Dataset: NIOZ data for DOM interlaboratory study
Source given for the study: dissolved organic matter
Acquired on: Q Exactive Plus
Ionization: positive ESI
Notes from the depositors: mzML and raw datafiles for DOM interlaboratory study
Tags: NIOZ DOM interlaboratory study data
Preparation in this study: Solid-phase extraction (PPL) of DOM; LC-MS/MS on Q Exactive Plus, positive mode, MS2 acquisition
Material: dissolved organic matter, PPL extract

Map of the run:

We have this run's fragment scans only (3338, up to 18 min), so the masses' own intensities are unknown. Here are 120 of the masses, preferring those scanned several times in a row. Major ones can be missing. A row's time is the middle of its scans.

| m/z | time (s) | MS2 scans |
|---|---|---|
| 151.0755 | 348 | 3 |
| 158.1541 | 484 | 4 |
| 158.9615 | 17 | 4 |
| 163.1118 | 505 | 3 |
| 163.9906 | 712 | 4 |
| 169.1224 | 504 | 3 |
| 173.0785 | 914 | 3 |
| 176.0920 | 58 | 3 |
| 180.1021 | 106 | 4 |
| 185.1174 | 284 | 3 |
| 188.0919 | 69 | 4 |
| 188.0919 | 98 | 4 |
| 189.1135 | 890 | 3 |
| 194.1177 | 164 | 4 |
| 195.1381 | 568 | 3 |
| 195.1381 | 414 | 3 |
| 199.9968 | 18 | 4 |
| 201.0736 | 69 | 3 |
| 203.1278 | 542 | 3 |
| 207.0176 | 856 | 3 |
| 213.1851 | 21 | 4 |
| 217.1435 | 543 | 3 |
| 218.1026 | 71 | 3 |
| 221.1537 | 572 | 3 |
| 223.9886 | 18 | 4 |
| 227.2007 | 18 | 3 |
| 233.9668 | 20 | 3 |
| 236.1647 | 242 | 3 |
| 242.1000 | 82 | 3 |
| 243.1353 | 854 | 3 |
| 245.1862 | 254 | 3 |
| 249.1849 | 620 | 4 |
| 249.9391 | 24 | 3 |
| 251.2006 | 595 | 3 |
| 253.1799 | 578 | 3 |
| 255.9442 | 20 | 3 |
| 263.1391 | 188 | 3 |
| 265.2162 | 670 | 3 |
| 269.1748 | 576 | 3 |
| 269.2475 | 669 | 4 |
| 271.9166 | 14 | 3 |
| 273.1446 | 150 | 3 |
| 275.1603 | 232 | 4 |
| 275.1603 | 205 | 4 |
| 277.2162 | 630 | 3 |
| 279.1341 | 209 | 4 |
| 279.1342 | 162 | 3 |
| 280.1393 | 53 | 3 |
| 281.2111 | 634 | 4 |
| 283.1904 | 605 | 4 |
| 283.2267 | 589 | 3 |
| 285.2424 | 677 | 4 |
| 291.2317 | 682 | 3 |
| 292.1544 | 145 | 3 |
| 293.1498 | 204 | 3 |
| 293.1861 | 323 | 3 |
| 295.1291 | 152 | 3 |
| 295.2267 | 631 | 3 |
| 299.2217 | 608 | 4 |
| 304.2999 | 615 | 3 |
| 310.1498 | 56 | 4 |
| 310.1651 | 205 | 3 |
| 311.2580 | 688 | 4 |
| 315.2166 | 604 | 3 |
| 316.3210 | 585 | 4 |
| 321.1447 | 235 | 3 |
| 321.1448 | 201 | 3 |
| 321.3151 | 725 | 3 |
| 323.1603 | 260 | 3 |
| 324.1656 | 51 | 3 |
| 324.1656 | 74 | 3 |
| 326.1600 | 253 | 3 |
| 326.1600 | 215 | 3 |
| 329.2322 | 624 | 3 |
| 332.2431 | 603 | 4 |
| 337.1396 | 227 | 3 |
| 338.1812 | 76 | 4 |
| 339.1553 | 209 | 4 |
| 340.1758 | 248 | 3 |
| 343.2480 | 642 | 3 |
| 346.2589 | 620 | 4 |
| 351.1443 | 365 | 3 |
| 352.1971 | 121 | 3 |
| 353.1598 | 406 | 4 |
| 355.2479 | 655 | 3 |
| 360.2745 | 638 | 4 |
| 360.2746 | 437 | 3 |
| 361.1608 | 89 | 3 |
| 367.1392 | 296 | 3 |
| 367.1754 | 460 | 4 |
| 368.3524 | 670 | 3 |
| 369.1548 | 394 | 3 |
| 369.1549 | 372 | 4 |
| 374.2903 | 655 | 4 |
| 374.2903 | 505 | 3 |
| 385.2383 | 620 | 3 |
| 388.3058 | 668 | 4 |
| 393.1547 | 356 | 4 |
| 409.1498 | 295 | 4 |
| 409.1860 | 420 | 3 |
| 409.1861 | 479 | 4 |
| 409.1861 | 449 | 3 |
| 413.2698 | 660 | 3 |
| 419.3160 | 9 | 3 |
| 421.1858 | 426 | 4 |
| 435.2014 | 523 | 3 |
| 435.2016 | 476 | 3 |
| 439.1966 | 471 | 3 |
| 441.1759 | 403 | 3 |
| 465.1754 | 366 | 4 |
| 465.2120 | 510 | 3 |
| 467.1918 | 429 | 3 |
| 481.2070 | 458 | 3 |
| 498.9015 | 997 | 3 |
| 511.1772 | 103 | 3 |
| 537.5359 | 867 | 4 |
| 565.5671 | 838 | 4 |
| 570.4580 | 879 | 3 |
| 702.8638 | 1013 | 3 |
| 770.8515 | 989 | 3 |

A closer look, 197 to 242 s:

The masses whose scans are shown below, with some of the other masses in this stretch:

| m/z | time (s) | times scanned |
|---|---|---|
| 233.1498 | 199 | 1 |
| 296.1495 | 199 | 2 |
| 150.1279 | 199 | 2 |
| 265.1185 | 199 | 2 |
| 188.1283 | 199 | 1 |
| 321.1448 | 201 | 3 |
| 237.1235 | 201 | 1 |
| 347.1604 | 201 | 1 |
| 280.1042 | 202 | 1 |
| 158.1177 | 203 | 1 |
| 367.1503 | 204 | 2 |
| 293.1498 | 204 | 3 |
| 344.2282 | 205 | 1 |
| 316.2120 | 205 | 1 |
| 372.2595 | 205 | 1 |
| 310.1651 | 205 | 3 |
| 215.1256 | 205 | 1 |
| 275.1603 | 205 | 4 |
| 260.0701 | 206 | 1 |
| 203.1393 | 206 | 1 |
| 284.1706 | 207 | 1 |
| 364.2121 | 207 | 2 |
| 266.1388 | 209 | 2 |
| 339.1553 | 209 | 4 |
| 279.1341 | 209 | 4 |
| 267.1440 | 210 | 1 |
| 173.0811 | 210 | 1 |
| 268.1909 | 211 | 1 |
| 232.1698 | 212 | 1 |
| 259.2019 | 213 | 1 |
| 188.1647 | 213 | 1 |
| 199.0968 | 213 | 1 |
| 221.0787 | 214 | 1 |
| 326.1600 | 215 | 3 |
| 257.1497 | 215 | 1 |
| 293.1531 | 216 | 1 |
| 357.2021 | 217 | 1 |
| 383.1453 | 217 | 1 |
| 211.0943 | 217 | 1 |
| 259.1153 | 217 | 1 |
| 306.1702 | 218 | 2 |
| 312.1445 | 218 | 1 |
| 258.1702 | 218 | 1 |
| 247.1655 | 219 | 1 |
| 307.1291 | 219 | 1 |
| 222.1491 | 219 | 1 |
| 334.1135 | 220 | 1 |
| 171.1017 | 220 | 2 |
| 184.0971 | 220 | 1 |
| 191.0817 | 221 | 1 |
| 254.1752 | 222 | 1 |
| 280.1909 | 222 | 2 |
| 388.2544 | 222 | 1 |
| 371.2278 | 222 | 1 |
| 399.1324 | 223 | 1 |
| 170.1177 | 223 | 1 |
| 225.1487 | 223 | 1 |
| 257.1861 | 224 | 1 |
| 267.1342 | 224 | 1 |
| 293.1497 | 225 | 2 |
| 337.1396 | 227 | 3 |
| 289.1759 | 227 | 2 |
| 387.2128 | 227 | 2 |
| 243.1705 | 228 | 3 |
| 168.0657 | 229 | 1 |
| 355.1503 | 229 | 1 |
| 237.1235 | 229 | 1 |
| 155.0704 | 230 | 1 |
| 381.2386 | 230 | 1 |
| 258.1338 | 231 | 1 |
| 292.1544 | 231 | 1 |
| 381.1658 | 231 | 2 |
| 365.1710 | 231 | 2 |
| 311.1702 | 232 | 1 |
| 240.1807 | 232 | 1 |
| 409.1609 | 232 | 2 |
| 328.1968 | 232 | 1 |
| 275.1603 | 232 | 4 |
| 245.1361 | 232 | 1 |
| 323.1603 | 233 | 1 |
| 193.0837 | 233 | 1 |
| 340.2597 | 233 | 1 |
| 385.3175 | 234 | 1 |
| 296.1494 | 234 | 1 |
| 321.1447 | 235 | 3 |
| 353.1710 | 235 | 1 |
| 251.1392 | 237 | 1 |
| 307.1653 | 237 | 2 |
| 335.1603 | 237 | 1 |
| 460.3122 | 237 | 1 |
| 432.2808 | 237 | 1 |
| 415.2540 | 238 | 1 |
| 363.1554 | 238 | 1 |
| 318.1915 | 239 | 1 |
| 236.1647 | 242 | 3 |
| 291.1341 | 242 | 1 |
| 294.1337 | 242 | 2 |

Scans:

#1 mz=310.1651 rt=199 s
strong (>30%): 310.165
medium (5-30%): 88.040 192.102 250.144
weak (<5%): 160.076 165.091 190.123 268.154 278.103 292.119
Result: The ion is C16H24NO5+.
Annotated peaks: 88.040: C3H6NO2+ | 160.076: C10H10NO+ | 165.091: C10H13O2+ | 190.123: C12H16NO+ | 192.102: C11H14NO2+ | 250.144: C14H20NO3+ loss of C2H4O2 | 268.154: C14H22NO4+ loss of C2H2O | 310.165: precursor

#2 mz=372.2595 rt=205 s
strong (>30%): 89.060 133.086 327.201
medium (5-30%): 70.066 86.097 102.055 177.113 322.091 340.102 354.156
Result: Ion C16H38NO8+, likely [M+NH4]+ of C16H34O8; structure open. A better scan would help confirm this.
Annotated peaks: 89.060: C4H9O2+ | 133.086: C6H13O3+ | 177.113: C8H17O4+ | 327.201: C14H31O8+ loss of C2H7N
Ranked candidates for C16H34O8 [M+NH4]+: CCOCCOCCOCCOCCOCCOCCOCCO (0.16) | none of these (0.84)

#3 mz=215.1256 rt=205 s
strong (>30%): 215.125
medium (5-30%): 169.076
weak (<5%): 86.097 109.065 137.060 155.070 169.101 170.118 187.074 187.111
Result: Small ions: 155.070 C8H11O3+, 86.097 C5H12N+.

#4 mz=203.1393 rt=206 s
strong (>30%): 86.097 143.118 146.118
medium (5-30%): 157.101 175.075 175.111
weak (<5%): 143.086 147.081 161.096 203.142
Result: Tentatively methyl (2S)-2-[(2-aminoacetyl)amino]-4-methylpentanoate, COC(=O)C(CC(C)C)NC(=O)CN or a related isomer (C9H18N2O3, [M+H]+).
Annotated peaks: 86.097: C5H12N+ | 143.118: C7H15N2O+ loss of C2H4O2 | 146.118: C7H16NO2+ loss of C2H3NO | 203.142: precursor

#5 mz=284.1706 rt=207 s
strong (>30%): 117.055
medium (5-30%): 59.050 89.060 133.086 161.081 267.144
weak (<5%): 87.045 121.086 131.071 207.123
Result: [M+NH4]+ of C11H22O7; best candidate, uncertain: COC(=O)COCCOCCOCCOCCO. Likely class: Carboxylic acids and derivatives.
Annotated peaks: 59.050: C3H7O+ | 89.060: C4H9O2+ | 117.055: C5H9O3+ | 133.086: C6H13O3+ | 267.144: C11H23O7+ loss of NH3
Ranked candidates for C11H22O7 [M+NH4]+: COC(=O)COCCOCCOCCOCCO (0.69) | none of these (0.31)

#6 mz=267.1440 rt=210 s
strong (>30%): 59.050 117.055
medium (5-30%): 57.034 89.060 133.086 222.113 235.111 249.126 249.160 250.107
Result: Elutes with scan 5, and the two masses fit one molecule, C11H22O7, as [M+NH4]+ there and [M+H]+ here. From this scan alone: Small ions: 133.086 C6H13O3+, 117.055 C5H9O3+, 89.060 C4H9O2+.

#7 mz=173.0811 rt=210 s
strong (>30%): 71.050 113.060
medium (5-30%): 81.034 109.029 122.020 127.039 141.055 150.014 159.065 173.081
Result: Ion C8H13O4+, likely [M+H]+ of C8H12O4; structure open.
Annotated peaks: 71.050: C4H7O+ | 81.034: C5H5O+ loss of C3H8O3 | 109.029: C6H5O2+ | 113.060: C6H9O2+ loss of C2H4O2 | 127.039: C6H7O3+ loss of C2H6O | 141.055: C7H9O3+ loss of CH4O | 159.065: C7H11O4+ loss of CH2 | 173.081: precursor
Ranked candidates for C8H12O4 [M+H]+: dimethyl (E)-hex-3-enedioate, COC(=O)CC=CCC(=O)OC (0.14) | dimethyl 2-prop-1-enylpropanedioate, CC=CC(C(=O)OC)C(=O)OC (0.07) | none of these (0.79)

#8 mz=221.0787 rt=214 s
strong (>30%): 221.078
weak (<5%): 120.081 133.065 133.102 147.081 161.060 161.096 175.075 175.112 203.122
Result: Unassigned.

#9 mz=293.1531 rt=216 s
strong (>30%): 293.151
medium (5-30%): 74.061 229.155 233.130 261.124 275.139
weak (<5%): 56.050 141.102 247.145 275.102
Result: Small ions: 141.102 C7H13N2O+, 74.061 C3H8NO+.

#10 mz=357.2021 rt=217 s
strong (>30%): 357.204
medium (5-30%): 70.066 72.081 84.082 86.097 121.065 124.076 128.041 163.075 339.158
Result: Small ions: 124.076 C7H10NO+, 121.065 C8H9O+, 86.097 C5H12N+, 72.081 C4H10N+, 70.066 C4H8N+.

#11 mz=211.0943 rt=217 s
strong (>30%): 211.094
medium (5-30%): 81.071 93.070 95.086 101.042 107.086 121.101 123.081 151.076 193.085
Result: Best ion formula, uncertain: C9H16NaO4+.
Annotated peaks: 81.071: C6H9+ | 93.070: C7H9+ | 95.086: C7H11+ | 107.086: C8H11+ | 123.081: C8H11O+ | 151.076: C9H11O2+ | 193.085: C9H14NaO3+ loss of H2O | 211.094: precursor

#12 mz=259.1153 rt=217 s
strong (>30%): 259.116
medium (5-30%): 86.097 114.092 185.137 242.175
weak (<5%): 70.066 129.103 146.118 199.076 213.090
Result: Small ions: 129.103 C6H13N2O+, 114.092 C6H12NO+, 86.097 C5H12N+, 70.066 C4H8N+.

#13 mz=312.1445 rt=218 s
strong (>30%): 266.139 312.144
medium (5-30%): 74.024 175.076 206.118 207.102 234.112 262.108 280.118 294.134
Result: Ion C15H22NO6+, likely [M+H]+ of C15H21NO6; structure open.
Annotated peaks: 74.024: C2H4NO2+ | 175.076: C11H11O2+ | 206.118: C12H16NO2+ | 207.102: C12H15O3+ | 262.108: C14H16NO4+ | 266.139: C14H20NO4+ loss of CH2O2 | 294.134: C15H20NO5+ loss of H2O | 312.144: precursor
Ranked candidates for C15H21NO6 [M+H]+: Domoic acid, CC(=CC=CC(C)C(=O)O)C1CNC(C(=O)O)C1CC(=O)O (0.21) | none of these (0.79)

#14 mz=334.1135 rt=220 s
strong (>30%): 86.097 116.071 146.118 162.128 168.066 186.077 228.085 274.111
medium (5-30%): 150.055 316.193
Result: Ion C13H20NO9+, likely [M+H]+ of C13H19NO9; structure open. A better scan would help confirm this.
Annotated peaks: 86.097: C5H12N+ | 116.071: C5H10NO2+ | 146.118: C7H16NO2+ | 150.055: C8H8NO2+ | 168.066: C8H10NO3+ | 186.077: C8H12NO4+

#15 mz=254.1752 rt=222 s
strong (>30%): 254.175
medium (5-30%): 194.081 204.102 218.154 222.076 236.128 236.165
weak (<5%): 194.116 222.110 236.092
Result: Best ion formula, uncertain: C14H24NO3+. Another ion of the same compound would help confirm this.

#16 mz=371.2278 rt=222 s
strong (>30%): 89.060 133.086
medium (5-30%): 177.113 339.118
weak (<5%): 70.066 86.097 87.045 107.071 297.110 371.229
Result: [M+H]+ of C16H34O9, probably Octaethylene glycol, OCCOCCOCCOCCOCCOCCOCCOCCO.
Annotated peaks: 89.060: C4H9O2+ | 133.086: C6H13O3+ | 177.113: C8H17O4+ | 371.229: precursor
Ranked candidates for C16H34O9 [M+H]+: Octaethylene glycol, OCCOCCOCCOCCOCCOCCOCCOCCO (0.89) | none of these (0.11)

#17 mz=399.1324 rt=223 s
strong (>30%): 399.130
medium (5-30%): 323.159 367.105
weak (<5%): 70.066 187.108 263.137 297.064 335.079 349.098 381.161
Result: Small ions: 70.066 C4H8N+.

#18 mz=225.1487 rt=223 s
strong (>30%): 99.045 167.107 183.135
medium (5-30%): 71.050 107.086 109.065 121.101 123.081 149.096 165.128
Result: Ion C13H21O3+, likely [M+H]+ of C13H20O3; structure open.
Annotated peaks: 71.050: C4H7O+ | 99.045: C5H7O2+ | 107.086: C8H11+ | 109.065: C7H9O+ | 121.101: C9H13+ | 123.081: C8H11O+ | 149.096: C10H13O+ loss of C3H8O2 | 165.128: C11H17O+ loss of C2H4O2 | 167.107: C10H15O2+ loss of C3H6O

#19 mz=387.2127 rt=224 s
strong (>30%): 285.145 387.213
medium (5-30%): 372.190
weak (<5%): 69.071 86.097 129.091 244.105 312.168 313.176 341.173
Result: Small ions: 129.091 C7H13O2+, 69.071 C5H9+. Tentative formulas, best first: C18H31N2O7+ 0.43.

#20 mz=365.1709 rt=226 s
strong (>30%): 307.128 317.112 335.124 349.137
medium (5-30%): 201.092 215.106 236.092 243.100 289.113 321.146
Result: Ion C18H25N2O6+, likely [M+NH4]+ of C18H21NO6; structure open.
Annotated peaks: 201.092: C13H13O2+ | 236.092: C12H14NO4+ | 321.146: C16H21N2O5+ loss of C2H4O | 335.124: C16H19N2O6+ loss of C2H6

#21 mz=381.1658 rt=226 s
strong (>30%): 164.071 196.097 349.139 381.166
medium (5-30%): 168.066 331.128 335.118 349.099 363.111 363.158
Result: Ion C18H25N2O7+, likely [M+H]+ of C18H24N2O7; structure open.
Annotated peaks: 164.071: C9H10NO2+ | 168.066: C8H10NO3+ | 196.097: C10H14NO3+ | 381.166: precursor

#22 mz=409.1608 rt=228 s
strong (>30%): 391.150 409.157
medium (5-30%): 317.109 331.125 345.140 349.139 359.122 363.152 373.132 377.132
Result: No annotation.

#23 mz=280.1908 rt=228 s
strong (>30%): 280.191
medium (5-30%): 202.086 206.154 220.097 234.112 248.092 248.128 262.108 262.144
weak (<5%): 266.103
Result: Best ion formula, uncertain: C16H26NO3+.

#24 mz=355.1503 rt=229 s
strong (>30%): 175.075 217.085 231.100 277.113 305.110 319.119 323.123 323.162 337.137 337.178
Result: The ion is C16H23N2O7+. Another ion of the same compound would help confirm this.

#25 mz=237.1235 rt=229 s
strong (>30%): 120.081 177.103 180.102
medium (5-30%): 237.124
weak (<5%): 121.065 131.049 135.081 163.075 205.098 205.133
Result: [M+H]+ of C12H16N2O3; probably methyl (2S)-2-[(2-aminoacetyl)amino]-3-phenylpropanoate, COC(=O)C(Cc1ccccc1)NC(=O)CN or a near isomer.
Annotated peaks: 120.081: C8H10N+ | 163.075: C10H11O2+ loss of C2H6N2O | 177.103: C10H13N2O+ loss of C2H4O2 | 180.102: C10H14NO2+ loss of C2H3NO | 237.124: precursor

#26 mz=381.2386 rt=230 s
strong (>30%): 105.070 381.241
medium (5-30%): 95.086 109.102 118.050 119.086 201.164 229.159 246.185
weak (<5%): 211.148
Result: Tentative formulas, best first: C20H33N2O5+ 0.63. If right, neutral C20H32N2O5, [M+H]+. Assuming C20H33N2O5+: fragments: 246.185 C16H24NO+, 229.159 C16H21O+, 201.164 C15H21+, 119.086 C9H11+, 118.050 C4H8NO3+, 109.102 C8H13+, 105.070 C8H9+, 95.086 C7H11+.

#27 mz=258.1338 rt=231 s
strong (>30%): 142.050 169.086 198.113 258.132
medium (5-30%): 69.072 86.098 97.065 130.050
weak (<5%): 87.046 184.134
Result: Losses from the precursor: C2H4O2 to 198.113. Tentative formulas, best first: C12H20NO5+ 0.86. Assuming C12H20NO5+: fragments: 198.113 C10H16NO3+, 184.134 C10H18NO2+, 169.086 C9H13O3+, 97.065 C6H9O+.

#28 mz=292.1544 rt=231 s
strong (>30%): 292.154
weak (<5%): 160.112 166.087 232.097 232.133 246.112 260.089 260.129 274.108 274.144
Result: Best ion formula, uncertain: C16H22NO4+.
Annotated peaks: 160.112: C11H14N+ | 166.087: C9H12NO2+ | 232.097: C13H14NO3+ loss of C3H8O | 232.133: C14H18NO2+ loss of C2H4O2 | 260.129: C15H18NO3+ loss of CH4O | 274.144: C16H20NO3+ loss of H2O | 292.154: precursor

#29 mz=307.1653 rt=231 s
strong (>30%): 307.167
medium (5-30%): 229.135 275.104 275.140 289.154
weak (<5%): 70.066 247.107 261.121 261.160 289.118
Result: Ion C16H23N2O4+, likely [M+H]+ of C16H22N2O4; structure open.

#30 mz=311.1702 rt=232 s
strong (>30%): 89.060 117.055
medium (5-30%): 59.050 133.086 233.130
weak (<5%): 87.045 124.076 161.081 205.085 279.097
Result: [M+H]+ of C13H26O8; best candidate, uncertain: COC(=O)COCCOCCOCCOCCOCCO.
Annotated peaks: 59.050: C3H7O+ | 87.045: C4H7O2+ | 89.060: C4H9O2+ | 117.055: C5H9O3+ | 133.086: C6H13O3+ | 161.081: C7H13O4+
Ranked candidates for C13H26O8 [M+H]+: COC(=O)COCCOCCOCCOCCOCCO (0.59) | none of these (0.41)

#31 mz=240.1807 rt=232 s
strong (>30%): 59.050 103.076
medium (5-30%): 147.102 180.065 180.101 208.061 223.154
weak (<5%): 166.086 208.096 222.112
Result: [M+NH4]+ of C10H22O5, probably Tetraglyme, COCCOCCOCCOCCOC.
Annotated peaks: 59.050: C3H7O+ | 103.076: C5H11O2+ | 147.102: C7H15O3+ | 223.154: C10H23O5+ loss of NH3
Ranked candidates for C10H22O5 [M+NH4]+: Tetraglyme, COCCOCCOCCOCCOC (0.90) | none of these (0.10)

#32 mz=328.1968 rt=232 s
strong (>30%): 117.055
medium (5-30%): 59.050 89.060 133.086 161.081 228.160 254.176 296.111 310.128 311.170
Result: Comes out with scan 30, and together they fit one molecule, C13H26O8, as [M+H]+ there and [M+NH4]+ here. [M+NH4]+ of C13H26O8; best candidate, uncertain: COC(=O)COCCOCCOCCOCCOCCO.
Annotated peaks: 59.050: C3H7O+ | 89.060: C4H9O2+ | 117.055: C5H9O3+ | 133.086: C6H13O3+ | 161.081: C7H13O4+ | 228.160: C12H22NO3+
Ranked candidates for C13H26O8 [M+NH4]+: COC(=O)COCCOCCOCCOCCOCCO (0.69) | none of these (0.31)

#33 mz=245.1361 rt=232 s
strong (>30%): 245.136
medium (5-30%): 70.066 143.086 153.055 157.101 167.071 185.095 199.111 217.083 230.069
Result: Comes out with scan 31, and the two masses fit one molecule, C10H22O5, as [M+NH4]+ there and [M+Na]+ here. Without that clue: Small ions: 157.101 C12H13+, 143.086 C11H11+, 70.066 C4H8N+.

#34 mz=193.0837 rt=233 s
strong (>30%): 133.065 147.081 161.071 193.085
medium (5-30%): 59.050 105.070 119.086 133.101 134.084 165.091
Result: Ion C9H14NaO3+, likely [M+Na]+ of C9H14O3; structure open.
Annotated peaks: 59.050: C3H7O+ | 105.070: C8H9+ | 119.086: C9H11+ | 133.065: C9H9O+ | 193.085: precursor

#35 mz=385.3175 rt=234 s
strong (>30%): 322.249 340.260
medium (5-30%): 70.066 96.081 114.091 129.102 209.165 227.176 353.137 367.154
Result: Losses from the precursor: C2H7N to 340.260. Small ions: 129.102 C6H13N2O+, 114.091 C6H12NO+, 96.081 C6H10N+, 70.066 C4H8N+. Tentative formulas, best first: C20H41N4O3+ 0.40.

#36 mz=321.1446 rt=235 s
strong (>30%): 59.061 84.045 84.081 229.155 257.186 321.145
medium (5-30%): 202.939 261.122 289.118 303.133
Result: The ion is C16H21N2O5+. A better scan would help confirm this.
Annotated peaks: 59.061: C2H7N2+ | 84.045: C4H6NO+ | 84.081: C5H10N+ | 289.118: C15H17N2O4+ loss of CH4O | 321.145: precursor

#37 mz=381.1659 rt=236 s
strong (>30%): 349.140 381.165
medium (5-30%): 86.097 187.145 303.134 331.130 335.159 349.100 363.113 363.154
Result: The ion is C18H25N2O7+. Another ion of the same compound would help confirm this.
Annotated peaks: 86.097: C5H12N+ | 187.145: C9H19N2O2+ | 331.130: C17H19N2O5+ | 349.140: C17H21N2O6+ loss of CH4O | 381.165: precursor

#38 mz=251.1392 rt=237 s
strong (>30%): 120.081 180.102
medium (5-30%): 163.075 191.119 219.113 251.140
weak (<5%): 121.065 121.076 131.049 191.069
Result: Tentatively COC(=O)C(Cc1ccccc1)NC(=O)C(C)N or a related isomer (C13H18N2O3, [M+H]+).
Annotated peaks: 120.081: C8H10N+ | 163.075: C10H11O2+ loss of C3H8N2O | 180.102: C10H14NO2+ loss of C3H5NO | 191.119: C11H15N2O+ loss of C2H4O2 | 219.113: C12H15N2O2+ loss of CH4O | 251.140: precursor

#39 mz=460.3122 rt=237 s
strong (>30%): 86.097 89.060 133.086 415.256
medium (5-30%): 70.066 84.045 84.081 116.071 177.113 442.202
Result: Best ion formula, uncertain: C20H46NO10+. This spectrum alone may not be enough to confirm it.
Annotated peaks: 89.060: C4H9O2+ | 133.086: C6H13O3+ | 177.113: C8H17O4+ | 415.256: C18H39O10+ loss of C2H7N

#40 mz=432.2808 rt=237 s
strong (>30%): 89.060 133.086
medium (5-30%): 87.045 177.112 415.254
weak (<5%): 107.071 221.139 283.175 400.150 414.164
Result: [M+NH4]+ of C18H38O10, probably Nonaethylene glycol, OCCOCCOCCOCCOCCOCCOCCOCCOCCO.
Annotated peaks: 87.045: C4H7O2+ | 89.060: C4H9O2+ | 133.086: C6H13O3+ | 177.112: C8H17O4+ | 221.139: C10H21O5+ | 415.254: C18H39O10+ loss of NH3
Ranked candidates for C18H38O10 [M+NH4]+: Nonaethylene glycol, OCCOCCOCCOCCOCCOCCOCCOCCOCCO (0.87) | none of these (0.13)

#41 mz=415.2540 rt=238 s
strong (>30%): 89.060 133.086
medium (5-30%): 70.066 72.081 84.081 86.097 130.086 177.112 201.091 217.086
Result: Comes out with scan 40, and together they fit one molecule, C18H38O10, as [M+NH4]+ there and [M+H]+ here. Without that clue: Small ions: 133.086 C6H13O3+, 89.060 C4H9O2+, 86.097 C5H12N+, 84.081 C5H10N+, 72.081 C4H10N+, 70.066 C4H8N+.

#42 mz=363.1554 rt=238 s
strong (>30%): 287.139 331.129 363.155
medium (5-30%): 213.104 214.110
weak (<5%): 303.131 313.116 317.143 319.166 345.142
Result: Ion C18H23N2O6+, likely [M+H]+ of C18H22N2O6; structure open.
Annotated peaks: 213.104: C13H13N2O+ | 287.139: C16H19N2O3+ loss of C2H4O3 | 331.129: C17H19N2O5+ loss of CH4O | 363.155: precursor

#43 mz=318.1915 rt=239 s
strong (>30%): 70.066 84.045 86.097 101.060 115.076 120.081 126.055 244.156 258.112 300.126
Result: Best ion formula, uncertain: C15H28NO6+.
Annotated peaks: 70.066: C4H8N+ | 84.045: C4H6NO+ | 86.097: C5H12N+ | 101.060: C5H9O2+ | 115.076: C6H11O2+ | 120.081: C8H10N+ | 126.055: C6H8NO2+ | 244.156: C12H22NO4+ loss of C3H6O2

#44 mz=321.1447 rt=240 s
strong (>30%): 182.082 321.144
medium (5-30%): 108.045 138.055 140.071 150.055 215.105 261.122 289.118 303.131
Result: The ion is C16H21N2O5+.
Annotated peaks: 108.045: C6H6NO+ | 138.055: C7H8NO2+ | 140.071: C7H10NO2+ | 150.055: C8H8NO2+ | 182.082: C9H12NO3+ | 321.144: precursor

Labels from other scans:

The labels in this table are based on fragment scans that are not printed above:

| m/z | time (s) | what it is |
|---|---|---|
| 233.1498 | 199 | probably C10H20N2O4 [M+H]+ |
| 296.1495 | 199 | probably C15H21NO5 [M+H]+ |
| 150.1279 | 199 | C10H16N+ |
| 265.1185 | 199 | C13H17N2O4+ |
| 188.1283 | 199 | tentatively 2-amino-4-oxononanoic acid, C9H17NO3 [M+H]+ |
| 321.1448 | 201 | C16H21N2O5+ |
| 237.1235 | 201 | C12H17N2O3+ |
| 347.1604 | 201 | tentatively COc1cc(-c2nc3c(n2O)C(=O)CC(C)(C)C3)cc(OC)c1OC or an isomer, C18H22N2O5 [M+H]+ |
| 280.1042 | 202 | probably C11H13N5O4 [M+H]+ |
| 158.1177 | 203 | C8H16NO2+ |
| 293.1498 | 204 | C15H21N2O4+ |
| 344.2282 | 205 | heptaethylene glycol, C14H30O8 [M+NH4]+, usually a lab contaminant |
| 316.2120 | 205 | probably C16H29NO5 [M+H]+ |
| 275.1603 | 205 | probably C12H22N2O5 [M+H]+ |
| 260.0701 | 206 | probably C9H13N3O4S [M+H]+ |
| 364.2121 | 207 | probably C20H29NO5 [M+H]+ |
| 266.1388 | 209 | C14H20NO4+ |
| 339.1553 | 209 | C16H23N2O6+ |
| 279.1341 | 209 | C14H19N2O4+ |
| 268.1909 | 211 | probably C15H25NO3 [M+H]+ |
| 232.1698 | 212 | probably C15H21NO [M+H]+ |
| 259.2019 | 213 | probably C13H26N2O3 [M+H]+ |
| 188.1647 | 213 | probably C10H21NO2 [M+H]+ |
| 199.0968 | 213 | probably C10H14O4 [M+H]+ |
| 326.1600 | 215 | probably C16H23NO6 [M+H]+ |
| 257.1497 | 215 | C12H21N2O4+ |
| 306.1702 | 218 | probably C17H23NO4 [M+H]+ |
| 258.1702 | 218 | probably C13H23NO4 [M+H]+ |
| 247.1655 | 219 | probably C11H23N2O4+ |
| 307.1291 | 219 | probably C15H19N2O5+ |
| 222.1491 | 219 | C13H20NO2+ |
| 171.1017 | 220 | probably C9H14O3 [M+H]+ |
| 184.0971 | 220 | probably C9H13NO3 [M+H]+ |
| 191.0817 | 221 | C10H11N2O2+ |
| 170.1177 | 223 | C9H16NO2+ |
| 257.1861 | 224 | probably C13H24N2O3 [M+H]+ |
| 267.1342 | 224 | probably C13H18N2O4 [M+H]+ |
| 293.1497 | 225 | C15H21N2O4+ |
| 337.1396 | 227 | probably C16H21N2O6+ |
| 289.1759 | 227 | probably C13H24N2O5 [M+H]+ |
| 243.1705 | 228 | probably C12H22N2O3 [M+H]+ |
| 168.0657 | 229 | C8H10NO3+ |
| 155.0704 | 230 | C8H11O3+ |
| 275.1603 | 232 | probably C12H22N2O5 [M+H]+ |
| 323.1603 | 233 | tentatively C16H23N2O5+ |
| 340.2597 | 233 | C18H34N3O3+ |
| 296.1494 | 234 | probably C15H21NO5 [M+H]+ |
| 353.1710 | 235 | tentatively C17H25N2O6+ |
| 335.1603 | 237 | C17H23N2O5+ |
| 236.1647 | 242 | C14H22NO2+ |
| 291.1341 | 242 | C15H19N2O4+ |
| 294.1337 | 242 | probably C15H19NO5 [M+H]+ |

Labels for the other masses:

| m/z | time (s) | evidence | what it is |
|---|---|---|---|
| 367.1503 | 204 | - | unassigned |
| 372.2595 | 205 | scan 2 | probably C16H34O8 [M+NH4]+ |
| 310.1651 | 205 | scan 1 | C16H24NO5+ |
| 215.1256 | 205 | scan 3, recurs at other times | unassigned (perhaps background, or a peak's tail) |
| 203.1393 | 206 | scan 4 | tentatively methyl (2S)-2-[(2-aminoacetyl)amino]-4-methylpentanoate or an isomer, C9H18N2O3 [M+H]+ |
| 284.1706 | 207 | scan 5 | tentatively COC(=O)COCCOCCOCCOCCO, C11H22O7 [M+NH4]+, usually a lab contaminant |
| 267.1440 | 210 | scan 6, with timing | probably [M+H]+ of the molecule that gives 284.1706 (tentatively COC(=O)COCCOCCOCCOCCO), usually a lab contaminant |
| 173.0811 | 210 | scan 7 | probably C8H12O4 [M+H]+ |
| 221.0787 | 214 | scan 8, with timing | probably [M+Na]+ of the molecule that gives 199.0968 (C10H14O4) |
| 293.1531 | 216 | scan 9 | unassigned |
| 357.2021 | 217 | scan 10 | unassigned |
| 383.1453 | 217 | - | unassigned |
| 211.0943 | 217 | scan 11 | tentatively C9H16NaO4+ |
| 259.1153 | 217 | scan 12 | unassigned |
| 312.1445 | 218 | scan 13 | probably C15H21NO6 [M+H]+ |
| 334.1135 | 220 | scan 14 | probably C13H19NO9 [M+H]+ |
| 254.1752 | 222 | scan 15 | tentatively C14H24NO3+ |
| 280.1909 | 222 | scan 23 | tentatively C16H26NO3+ |
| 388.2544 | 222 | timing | probably [M+NH4]+ of the molecule that gives 371.2278 (likely Octaethylene glycol), usually a lab contaminant |
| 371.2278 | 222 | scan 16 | likely Octaethylene glycol, C16H34O9 [M+H]+, usually a lab contaminant |
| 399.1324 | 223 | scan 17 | unassigned |
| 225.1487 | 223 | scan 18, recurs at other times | probably C13H20O3 [M+H]+ (perhaps background, or a peak's tail) |
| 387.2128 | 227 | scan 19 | unassigned |
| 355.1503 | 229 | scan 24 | probably C16H23N2O7+ |
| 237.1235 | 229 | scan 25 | likely methyl (2S)-2-[(2-aminoacetyl)amino]-3-phenylpropanoate or an isomer, C12H16N2O3 [M+H]+ |
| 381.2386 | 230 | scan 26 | unassigned |
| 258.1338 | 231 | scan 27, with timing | probably [M+H-NH3]+ of the molecule that gives 275.1603 (C12H22N2O5) |
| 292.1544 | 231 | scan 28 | tentatively C16H22NO4+ |
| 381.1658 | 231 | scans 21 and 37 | probably C18H24N2O7 [M+H]+ |
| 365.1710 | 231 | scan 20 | probably C18H21NO6 [M+NH4]+ |
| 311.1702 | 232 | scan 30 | tentatively COC(=O)COCCOCCOCCOCCOCCO, C13H26O8 [M+H]+, usually a lab contaminant |
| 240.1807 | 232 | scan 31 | likely Tetraglyme, C10H22O5 [M+NH4]+, usually a lab contaminant |
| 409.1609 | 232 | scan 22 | unassigned |
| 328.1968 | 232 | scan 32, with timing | probably [M+NH4]+ of the molecule that gives 311.1702 (tentatively COC(=O)COCCOCCOCCOCCOCCO), usually a lab contaminant |
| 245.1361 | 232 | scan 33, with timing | probably [M+Na]+ of the molecule that gives 240.1807 (likely Tetraglyme), usually a lab contaminant |
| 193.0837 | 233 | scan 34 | probably C9H14O3 [M+Na]+ |
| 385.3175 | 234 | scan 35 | unassigned |
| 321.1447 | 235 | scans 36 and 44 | probably C16H21N2O5+ |
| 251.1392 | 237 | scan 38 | tentatively COC(=O)C(Cc1ccccc1)NC(=O)C(C)N or an isomer, C13H18N2O3 [M+H]+ |
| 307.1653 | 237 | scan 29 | probably C16H22N2O4 [M+H]+ |
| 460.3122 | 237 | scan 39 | tentatively C20H46NO10+ |
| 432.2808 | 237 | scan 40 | likely Nonaethylene glycol, C18H38O10 [M+NH4]+, usually a lab contaminant |
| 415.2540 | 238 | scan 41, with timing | probably [M+H]+ of the molecule that gives 432.2808 (likely Nonaethylene glycol), usually a lab contaminant |
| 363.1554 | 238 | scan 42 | probably C18H22N2O6 [M+H]+ |
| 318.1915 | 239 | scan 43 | tentatively C15H28NO6+ |

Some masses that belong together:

- At 207 s, 2 masses probably come from one molecule, tentatively COC(=O)COCCOCCOCCOCCO (C11H22O7), usually a lab contaminant: 284.1706 [M+NH4]+ and 267.1440 [M+H]+.
- At 213 s, 2 masses probably come from one molecule, C10H14O4: 199.0968 [M+H]+ and 221.0787 [M+Na]+.
- At 222 s, 2 masses probably come from one molecule, likely Octaethylene glycol (C16H34O9), usually a lab contaminant: 371.2278 [M+H]+ and 388.2544 [M+NH4]+.
- At 232 s, 2 masses probably come from one molecule, tentatively COC(=O)COCCOCCOCCOCCOCCO (C13H26O8), usually a lab contaminant: 311.1702 [M+H]+ and 328.1968 [M+NH4]+.
- At 232 s, 2 masses probably come from one molecule, likely Tetraglyme (C10H22O5), usually a lab contaminant: 240.1807 [M+NH4]+ and 245.1361 [M+Na]+.
- At 232 s, 2 masses probably come from one molecule, C12H22N2O5: 275.1603 [M+H]+ and 258.1338 [M+H-NH3]+.
- At 237 s, 2 masses probably come from one molecule, likely Nonaethylene glycol (C18H38O10), usually a lab contaminant: 432.2808 [M+NH4]+ and 415.2540 [M+H]+.